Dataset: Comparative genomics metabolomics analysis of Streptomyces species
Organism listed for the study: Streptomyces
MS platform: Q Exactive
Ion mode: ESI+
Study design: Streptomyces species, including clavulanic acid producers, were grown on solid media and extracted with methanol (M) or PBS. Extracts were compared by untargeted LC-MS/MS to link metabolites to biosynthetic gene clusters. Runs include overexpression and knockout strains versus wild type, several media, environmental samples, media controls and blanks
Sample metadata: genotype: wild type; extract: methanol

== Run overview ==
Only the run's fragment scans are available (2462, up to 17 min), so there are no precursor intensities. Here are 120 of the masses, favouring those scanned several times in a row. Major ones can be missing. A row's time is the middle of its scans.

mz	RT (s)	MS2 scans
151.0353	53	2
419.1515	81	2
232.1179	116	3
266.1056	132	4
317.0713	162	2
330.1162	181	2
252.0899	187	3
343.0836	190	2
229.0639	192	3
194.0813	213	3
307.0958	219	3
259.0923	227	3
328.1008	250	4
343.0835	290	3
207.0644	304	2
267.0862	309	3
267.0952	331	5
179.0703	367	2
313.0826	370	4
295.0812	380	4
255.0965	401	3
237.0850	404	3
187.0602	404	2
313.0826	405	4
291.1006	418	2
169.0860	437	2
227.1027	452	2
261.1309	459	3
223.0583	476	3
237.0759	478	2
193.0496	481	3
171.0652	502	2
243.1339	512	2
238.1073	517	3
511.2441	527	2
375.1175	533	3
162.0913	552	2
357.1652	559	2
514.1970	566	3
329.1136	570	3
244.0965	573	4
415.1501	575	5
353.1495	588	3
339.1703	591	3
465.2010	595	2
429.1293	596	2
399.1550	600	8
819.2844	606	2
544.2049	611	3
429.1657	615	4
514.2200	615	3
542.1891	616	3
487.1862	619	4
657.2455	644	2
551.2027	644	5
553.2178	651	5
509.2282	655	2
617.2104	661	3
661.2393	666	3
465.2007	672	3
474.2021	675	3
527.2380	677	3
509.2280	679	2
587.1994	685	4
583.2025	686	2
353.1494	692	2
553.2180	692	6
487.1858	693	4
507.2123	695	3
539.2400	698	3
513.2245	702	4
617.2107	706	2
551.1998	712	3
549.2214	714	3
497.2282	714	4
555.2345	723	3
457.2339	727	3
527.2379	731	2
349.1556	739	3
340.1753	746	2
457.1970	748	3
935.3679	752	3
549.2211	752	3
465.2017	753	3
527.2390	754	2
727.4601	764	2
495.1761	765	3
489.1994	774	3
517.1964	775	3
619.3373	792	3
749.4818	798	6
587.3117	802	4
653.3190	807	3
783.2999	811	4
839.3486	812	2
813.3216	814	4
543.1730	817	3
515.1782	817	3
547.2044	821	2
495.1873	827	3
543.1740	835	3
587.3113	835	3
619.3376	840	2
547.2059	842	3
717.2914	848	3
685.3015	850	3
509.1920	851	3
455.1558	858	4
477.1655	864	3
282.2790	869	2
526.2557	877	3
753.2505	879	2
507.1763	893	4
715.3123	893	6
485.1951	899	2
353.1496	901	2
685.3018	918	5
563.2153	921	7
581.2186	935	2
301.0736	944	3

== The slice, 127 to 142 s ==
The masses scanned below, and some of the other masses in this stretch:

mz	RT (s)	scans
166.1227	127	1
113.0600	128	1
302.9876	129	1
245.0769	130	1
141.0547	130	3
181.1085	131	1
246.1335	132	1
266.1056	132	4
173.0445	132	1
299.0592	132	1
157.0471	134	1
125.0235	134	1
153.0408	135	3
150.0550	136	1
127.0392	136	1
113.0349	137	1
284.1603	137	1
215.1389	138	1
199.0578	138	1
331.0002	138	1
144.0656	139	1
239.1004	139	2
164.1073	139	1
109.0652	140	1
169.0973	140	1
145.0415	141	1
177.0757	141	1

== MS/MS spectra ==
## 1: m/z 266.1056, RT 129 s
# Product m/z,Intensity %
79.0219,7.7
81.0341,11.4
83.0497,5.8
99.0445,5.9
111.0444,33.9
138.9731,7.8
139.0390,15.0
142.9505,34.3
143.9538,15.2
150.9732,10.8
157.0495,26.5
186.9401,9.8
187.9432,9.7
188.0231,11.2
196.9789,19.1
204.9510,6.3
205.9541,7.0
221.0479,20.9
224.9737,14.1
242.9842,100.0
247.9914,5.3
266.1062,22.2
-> Losses from the precursor: C2H7N to 221.0479. Small ions: 99.0445 C5H7O2+, 83.0497 C5H7O+, 81.0341 C5H5O+.

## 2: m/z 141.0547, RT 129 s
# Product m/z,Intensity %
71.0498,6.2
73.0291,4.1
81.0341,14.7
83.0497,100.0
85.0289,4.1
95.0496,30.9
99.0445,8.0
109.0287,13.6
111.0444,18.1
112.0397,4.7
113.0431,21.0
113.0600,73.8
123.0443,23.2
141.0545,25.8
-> The ion is C7H9O3+.
Fragment ions:
- m/z 141.0545 precursor
- m/z 123.0443 C7H7O2+
- m/z 113.0600 C6H9O2+
- m/z 111.0444 C6H7O2+
- m/z 109.0287 C6H5O2+
- m/z 99.0445 C5H7O2+
- m/z 95.0496 C6H7O+
- m/z 85.0289 C4H5O2+
- m/z 83.0497 C5H7O+
- m/z 81.0341 C5H5O+
- m/z 73.0291 C3H5O2+
- m/z 71.0498 C4H7O+

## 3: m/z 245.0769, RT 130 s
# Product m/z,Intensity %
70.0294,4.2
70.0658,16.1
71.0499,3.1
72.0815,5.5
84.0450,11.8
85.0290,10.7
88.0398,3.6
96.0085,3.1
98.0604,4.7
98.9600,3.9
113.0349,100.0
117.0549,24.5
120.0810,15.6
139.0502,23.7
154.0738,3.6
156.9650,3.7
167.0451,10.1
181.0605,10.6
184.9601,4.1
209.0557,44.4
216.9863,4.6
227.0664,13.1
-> The ion is C9H13N2O6+.
Fragment ions:
- m/z 227.0664 C9H11N2O5+
- m/z 209.0557 C9H9N2O4+
- m/z 181.0605 C8H9N2O3+
- m/z 167.0451 C7H7N2O3+
- m/z 139.0502 C6H7N2O2+
- m/z 120.0810 C8H10N+
- m/z 117.0549 C5H9O3+
- m/z 113.0349 C4H5N2O2+
- m/z 98.0604 C5H8NO+
- m/z 85.0290 C4H5O2+
- m/z 84.0450 C4H6NO+
- m/z 72.0815 C4H10N+
- m/z 70.0658 C4H8N+
- m/z 70.0294 C3H4NO+

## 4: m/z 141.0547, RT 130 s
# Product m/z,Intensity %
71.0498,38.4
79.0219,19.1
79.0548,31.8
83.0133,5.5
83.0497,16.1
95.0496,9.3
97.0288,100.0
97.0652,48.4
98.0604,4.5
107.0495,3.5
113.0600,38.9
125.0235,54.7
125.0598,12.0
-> The ion is C7H9O3+.
Fragment ions:
- m/z 125.0235 C6H5O3+
- m/z 113.0600 C6H9O2+
- m/z 97.0652 C6H9O+
- m/z 97.0288 C5H5O2+
- m/z 95.0496 C6H7O+
- m/z 83.0497 C5H7O+
- m/z 83.0133 C4H3O2+
- m/z 79.0548 C6H7+
- m/z 71.0498 C4H7O+

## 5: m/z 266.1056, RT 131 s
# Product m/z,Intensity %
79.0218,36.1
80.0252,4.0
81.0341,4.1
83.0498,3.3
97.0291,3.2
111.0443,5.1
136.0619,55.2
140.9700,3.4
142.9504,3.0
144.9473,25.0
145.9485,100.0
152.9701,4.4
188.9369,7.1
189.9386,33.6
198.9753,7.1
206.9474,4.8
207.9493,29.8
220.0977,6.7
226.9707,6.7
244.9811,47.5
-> Small ions: 136.0619 C5H6N5+.

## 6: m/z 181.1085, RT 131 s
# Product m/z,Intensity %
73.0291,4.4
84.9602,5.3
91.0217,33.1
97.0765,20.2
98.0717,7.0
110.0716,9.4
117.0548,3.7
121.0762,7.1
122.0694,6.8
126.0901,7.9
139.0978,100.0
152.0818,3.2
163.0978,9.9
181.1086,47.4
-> C8H13N4O+; most likely C8H12N4O as [M+H]+. No structure assigned.
Fragment ions:
- m/z 181.1086 precursor
- m/z 163.0978 C8H11N4+
- m/z 139.0978 C6H11N4+
- m/z 121.0762 C7H9N2+
- m/z 110.0716 C5H8N3+
- m/z 98.0717 C4H8N3+
- m/z 97.0765 C5H9N2+

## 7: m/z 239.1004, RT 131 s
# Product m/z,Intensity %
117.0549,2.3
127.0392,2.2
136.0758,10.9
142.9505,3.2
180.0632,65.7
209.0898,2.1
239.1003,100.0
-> Best ion formula, uncertain: C9H16N2NaO4+.
Fragment ions:
- m/z 239.1003 precursor
- m/z 180.0632 C7H11NNaO3+
- m/z 136.0758 C8H10NO+

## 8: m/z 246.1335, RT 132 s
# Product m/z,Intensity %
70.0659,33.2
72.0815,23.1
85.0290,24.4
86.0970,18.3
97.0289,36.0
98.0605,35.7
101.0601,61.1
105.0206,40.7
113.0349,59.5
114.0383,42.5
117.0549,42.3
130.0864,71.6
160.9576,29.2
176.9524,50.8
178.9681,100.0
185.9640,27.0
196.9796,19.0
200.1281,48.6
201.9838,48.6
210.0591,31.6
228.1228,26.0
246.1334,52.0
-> Best ion formula, uncertain: C11H20NO5+.
Fragment ions:
- m/z 246.1334 precursor
- m/z 228.1228 C11H18NO4+
- m/z 200.1281 C10H18NO3+
- m/z 130.0864 C6H12NO2+
- m/z 117.0549 C5H9O3+
- m/z 101.0601 C5H9O2+
- m/z 98.0605 C5H8NO+
- m/z 97.0289 C5H5O2+
- m/z 86.0970 C5H12N+
- m/z 85.0290 C4H5O2+
- m/z 72.0815 C4H10N+
- m/z 70.0659 C4H8N+

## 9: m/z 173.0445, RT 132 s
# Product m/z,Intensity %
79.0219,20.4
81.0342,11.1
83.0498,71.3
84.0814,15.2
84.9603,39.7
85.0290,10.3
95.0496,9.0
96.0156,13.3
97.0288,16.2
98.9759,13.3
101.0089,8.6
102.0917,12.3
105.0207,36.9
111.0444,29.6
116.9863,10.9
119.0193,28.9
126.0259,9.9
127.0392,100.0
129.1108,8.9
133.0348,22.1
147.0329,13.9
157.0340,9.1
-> Losses from the precursor: CH2O2 to 127.0392. Small ions: 127.0392 C6H7O3+, 111.0444 C6H7O2+, 97.0288 C5H5O2+, 95.0496 C6H7O+, 85.0290 C4H5O2+, 83.0498 C5H7O+.

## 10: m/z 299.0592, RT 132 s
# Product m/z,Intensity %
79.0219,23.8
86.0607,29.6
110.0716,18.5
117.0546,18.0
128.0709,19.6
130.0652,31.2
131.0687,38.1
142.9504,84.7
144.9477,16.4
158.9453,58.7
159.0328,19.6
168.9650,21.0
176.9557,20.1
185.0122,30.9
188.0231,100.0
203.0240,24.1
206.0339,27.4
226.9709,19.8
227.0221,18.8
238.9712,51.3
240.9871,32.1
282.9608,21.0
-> Small ions: 130.0652 C9H8N+, 117.0546 C5H9O3+, 86.0607 C4H8NO+.

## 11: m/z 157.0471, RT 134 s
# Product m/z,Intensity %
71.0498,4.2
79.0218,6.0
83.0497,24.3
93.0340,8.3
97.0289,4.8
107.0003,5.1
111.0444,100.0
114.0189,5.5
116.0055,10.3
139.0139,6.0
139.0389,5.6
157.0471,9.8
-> Small ions: 114.0189 C4H4NO3+.

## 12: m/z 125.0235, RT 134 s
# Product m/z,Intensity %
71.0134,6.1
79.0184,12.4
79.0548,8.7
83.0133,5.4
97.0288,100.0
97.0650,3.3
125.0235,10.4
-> Best ion formula, uncertain: C6H5O3+.
Fragment ions:
- m/z 125.0235 precursor
- m/z 97.0288 C5H5O2+
- m/z 83.0133 C4H3O2+
- m/z 79.0184 C5H3O+
- m/z 71.0134 C3H3O2+

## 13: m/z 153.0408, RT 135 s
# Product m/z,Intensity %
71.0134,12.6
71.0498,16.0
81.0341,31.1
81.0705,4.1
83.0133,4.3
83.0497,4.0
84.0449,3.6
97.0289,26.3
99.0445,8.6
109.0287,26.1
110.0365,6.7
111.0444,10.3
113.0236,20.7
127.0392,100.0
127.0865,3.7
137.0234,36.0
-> Best ion formula, uncertain: C5H5N4O2+. This scan alone may not settle the call. Much of the strong signal is not assigned to this ion.

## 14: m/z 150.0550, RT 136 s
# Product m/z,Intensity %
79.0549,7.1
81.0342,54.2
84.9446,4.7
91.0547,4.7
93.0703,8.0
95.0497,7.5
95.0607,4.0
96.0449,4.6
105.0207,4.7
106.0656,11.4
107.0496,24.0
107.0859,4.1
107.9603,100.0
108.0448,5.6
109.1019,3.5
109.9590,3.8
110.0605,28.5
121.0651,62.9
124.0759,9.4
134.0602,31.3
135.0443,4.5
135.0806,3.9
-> C8H8NO2+; most likely C8H7NO2 as [M+H]+. No structure assigned. Much of the strong signal is not assigned to this ion.

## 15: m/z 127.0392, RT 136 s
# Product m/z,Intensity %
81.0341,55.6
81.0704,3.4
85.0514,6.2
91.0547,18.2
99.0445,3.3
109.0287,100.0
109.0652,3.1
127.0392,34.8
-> The ion is C6H7O3+.
Fragment ions:
- m/z 127.0392 precursor
- m/z 109.0287 C6H5O2+
- m/z 81.0341 C5H5O+

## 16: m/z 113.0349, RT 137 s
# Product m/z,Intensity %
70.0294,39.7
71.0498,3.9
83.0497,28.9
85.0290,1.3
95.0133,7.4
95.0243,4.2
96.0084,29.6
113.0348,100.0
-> C4H5N2O2+; most likely C4H4N2O2 as [M+H]+. No structure assigned. Class: Diazines.
Fragment ions:
- m/z 113.0348 precursor
- m/z 96.0084 C4H2NO2+
- m/z 95.0243 C4H3N2O+
- m/z 70.0294 C3H4NO+
Ranked candidates for C4H4N2O2 [M+H]+:
- Uracil, O=c1cc[nH]c(=O)[nH]1 (0.17)
- 4-iminooxazin-3-one, N=c1cco[nH]c1=O (0.05)
- none of these (0.78)

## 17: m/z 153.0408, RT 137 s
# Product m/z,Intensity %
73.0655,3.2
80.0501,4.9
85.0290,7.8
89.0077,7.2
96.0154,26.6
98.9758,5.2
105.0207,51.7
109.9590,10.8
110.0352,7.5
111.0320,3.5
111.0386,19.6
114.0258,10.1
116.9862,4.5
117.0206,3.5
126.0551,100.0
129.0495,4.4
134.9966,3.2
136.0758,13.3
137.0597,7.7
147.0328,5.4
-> C5H5N4O2+; most likely C5H4N4O2 as [M+H]+. No structure assigned. Much of the strong signal is not assigned to this ion.

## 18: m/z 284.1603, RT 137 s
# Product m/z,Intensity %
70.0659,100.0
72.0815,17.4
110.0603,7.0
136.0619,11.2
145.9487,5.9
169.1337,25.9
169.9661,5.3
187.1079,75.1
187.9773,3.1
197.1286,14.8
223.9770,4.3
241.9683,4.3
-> C13H22N3O4+; most likely C13H21N3O4 as [M+H]+. No structure assigned.
Fragment ions:
- m/z 197.1286 C10H17N2O2+
- m/z 187.1079 C8H15N2O3+
- m/z 169.1337 C9H17N2O+
- m/z 110.0603 C6H8NO+
- m/z 72.0815 C4H10N+
- m/z 70.0659 C4H8N+

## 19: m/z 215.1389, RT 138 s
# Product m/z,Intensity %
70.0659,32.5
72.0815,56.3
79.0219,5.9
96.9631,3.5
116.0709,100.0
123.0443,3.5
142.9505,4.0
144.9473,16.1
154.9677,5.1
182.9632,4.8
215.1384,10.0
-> C10H19N2O3+; most likely C10H18N2O3 as [M+H]+. No structure assigned. Class: Carboxylic acids and derivatives.
Fragment ions:
- m/z 215.1384 precursor
- m/z 116.0709 C5H10NO2+
- m/z 72.0815 C4H10N+
- m/z 70.0659 C4H8N+

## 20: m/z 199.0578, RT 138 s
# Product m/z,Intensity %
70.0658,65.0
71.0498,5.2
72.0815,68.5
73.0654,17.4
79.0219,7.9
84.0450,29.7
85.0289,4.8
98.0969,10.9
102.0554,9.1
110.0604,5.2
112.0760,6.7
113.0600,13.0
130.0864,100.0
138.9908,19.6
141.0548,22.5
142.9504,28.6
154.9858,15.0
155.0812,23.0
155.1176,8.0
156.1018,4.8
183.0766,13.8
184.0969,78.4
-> Small ions: 113.0600 C6H9O2+.

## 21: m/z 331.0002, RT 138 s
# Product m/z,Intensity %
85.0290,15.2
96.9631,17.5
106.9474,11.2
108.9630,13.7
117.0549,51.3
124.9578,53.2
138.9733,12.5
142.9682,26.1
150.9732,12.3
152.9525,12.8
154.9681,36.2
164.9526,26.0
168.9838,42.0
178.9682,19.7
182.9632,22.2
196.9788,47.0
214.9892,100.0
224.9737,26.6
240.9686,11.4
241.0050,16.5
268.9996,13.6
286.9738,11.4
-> Reads as inorganic or metal-containing ion.

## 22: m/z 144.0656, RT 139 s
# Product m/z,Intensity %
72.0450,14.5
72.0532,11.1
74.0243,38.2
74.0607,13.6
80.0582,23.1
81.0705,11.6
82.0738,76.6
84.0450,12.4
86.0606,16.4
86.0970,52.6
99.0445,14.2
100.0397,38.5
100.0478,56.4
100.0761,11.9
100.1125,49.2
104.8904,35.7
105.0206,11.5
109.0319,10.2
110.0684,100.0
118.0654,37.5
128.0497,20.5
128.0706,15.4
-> C6H10NO3+; most likely C6H9NO3 as [M+H]+. No structure assigned. Much of the strong signal is not assigned to this ion.

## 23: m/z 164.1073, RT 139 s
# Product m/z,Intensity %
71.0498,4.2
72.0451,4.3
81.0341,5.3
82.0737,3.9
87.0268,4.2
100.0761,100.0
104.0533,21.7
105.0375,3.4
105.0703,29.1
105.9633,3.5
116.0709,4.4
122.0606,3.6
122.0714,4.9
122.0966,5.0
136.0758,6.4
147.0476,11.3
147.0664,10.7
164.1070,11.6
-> Tentative formulas, best first: C10H14NO+, score 0.53. Top candidate: [M+H]+ of C10H13NO. Assuming C10H14NO+: assigned ions: 136.0758 C8H10NO+, 122.0966 C8H12N+, 105.0703 C8H9+, 100.0761 C5H10NO+, 81.0341 C5H5O+, 72.0451 C3H6NO+, 71.0498 C4H7O+.

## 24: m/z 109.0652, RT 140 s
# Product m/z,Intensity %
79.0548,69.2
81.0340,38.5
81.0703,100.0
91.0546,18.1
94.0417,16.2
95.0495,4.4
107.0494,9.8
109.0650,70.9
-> The ion is C7H9O+.
Fragment ions:
- m/z 109.0650 precursor
- m/z 95.0495 C6H7O+
- m/z 94.0417 C6H6O+•
- m/z 91.0546 C7H7+
- m/z 81.0703 C6H9+
- m/z 81.0340 C5H5O+
- m/z 79.0548 C6H7+

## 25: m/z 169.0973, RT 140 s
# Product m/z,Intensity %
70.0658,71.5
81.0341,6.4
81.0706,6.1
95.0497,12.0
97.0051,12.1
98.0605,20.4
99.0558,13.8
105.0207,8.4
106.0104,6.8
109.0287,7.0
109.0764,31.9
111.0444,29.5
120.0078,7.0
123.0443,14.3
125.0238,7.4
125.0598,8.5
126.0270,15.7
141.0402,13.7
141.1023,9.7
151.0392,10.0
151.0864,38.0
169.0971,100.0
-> C8H13N2O2+; most likely C8H12N2O2 as [M+H]+. No structure assigned.
Fragment ions:
- m/z 169.0971 precursor
- m/z 151.0864 C8H11N2O+
- m/z 141.1023 C7H13N2O+
- m/z 125.0598 C7H9O2+
- m/z 123.0443 C7H7O2+
- m/z 111.0444 C6H7O2+
- m/z 109.0764 C6H9N2+
- m/z 109.0287 C6H5O2+
- m/z 99.0558 C4H7N2O+
- m/z 98.0605 C5H8NO+
- m/z 95.0497 C6H7O+
- m/z 81.0706 C6H9+
- m/z 81.0341 C5H5O+
- m/z 70.0658 C4H8N+
Ranked candidates for C8H12N2O2 [M+H]+:
- Cyclo(-Ala-Pro), CC1N=C(O)C2CCCN2C1=O (0.20)
- none of these (0.80)

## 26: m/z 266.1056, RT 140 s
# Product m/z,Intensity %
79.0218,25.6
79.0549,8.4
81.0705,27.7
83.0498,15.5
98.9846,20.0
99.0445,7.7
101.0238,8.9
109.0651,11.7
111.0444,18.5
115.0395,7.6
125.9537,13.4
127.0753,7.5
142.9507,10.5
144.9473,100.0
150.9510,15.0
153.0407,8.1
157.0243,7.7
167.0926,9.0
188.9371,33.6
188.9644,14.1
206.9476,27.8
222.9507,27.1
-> Small ions: 167.0926 C7H11N4O+, 127.0753 C7H11O2+, 115.0395 C5H7O3+, 109.0651 C7H9O+, 101.0238 C4H5O3+, 99.0445 C5H7O2+, 83.0498 C5H7O+, 81.0705 C6H9+.

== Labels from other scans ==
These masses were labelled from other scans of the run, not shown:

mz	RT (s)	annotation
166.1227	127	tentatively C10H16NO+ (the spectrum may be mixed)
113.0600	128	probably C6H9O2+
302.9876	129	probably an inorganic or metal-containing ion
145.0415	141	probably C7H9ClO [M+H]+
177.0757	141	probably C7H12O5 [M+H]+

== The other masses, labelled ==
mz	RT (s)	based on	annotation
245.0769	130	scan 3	C9H13N2O6+
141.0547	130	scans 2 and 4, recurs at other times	C7H9O3+ (perhaps background, or a peak's tail)
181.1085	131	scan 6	probably C8H12N4O [M+H]+
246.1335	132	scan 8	tentatively C11H20NO5+
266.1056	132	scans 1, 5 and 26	unknown
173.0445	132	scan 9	unknown
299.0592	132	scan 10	unknown
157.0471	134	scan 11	unknown
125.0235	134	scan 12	tentatively C6H5O3+
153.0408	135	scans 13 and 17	probably C5H4N4O2 [M+H]+ (the spectrum may be mixed)
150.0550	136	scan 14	probably C8H7NO2 [M+H]+ (the spectrum may be mixed)
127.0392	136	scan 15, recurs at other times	C6H7O3+ (perhaps background, or a peak's tail)
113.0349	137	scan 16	probably C4H4N2O2 [M+H]+
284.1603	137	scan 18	probably C13H21N3O4 [M+H]+
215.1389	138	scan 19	probably C10H18N2O3 [M+H]+
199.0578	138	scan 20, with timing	probably [M+Na]+ of the molecule that gives 177.0757 (C7H12O5)
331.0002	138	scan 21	probably an inorganic or metal-containing ion
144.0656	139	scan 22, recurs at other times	probably C6H9NO3 [M+H]+ (the spectrum may be mixed) (perhaps background, or a peak's tail)
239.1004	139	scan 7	tentatively C9H16N2NaO4+
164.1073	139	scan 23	unknown
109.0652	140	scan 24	C7H9O+
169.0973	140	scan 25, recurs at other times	probably C8H12N2O2 [M+H]+ (perhaps background, or a peak's tail)

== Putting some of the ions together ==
- At 141 s, 2 masses probably come from one molecule, C7H12O5: 177.0757 [M+H]+ and 199.0578 [M+Na]+.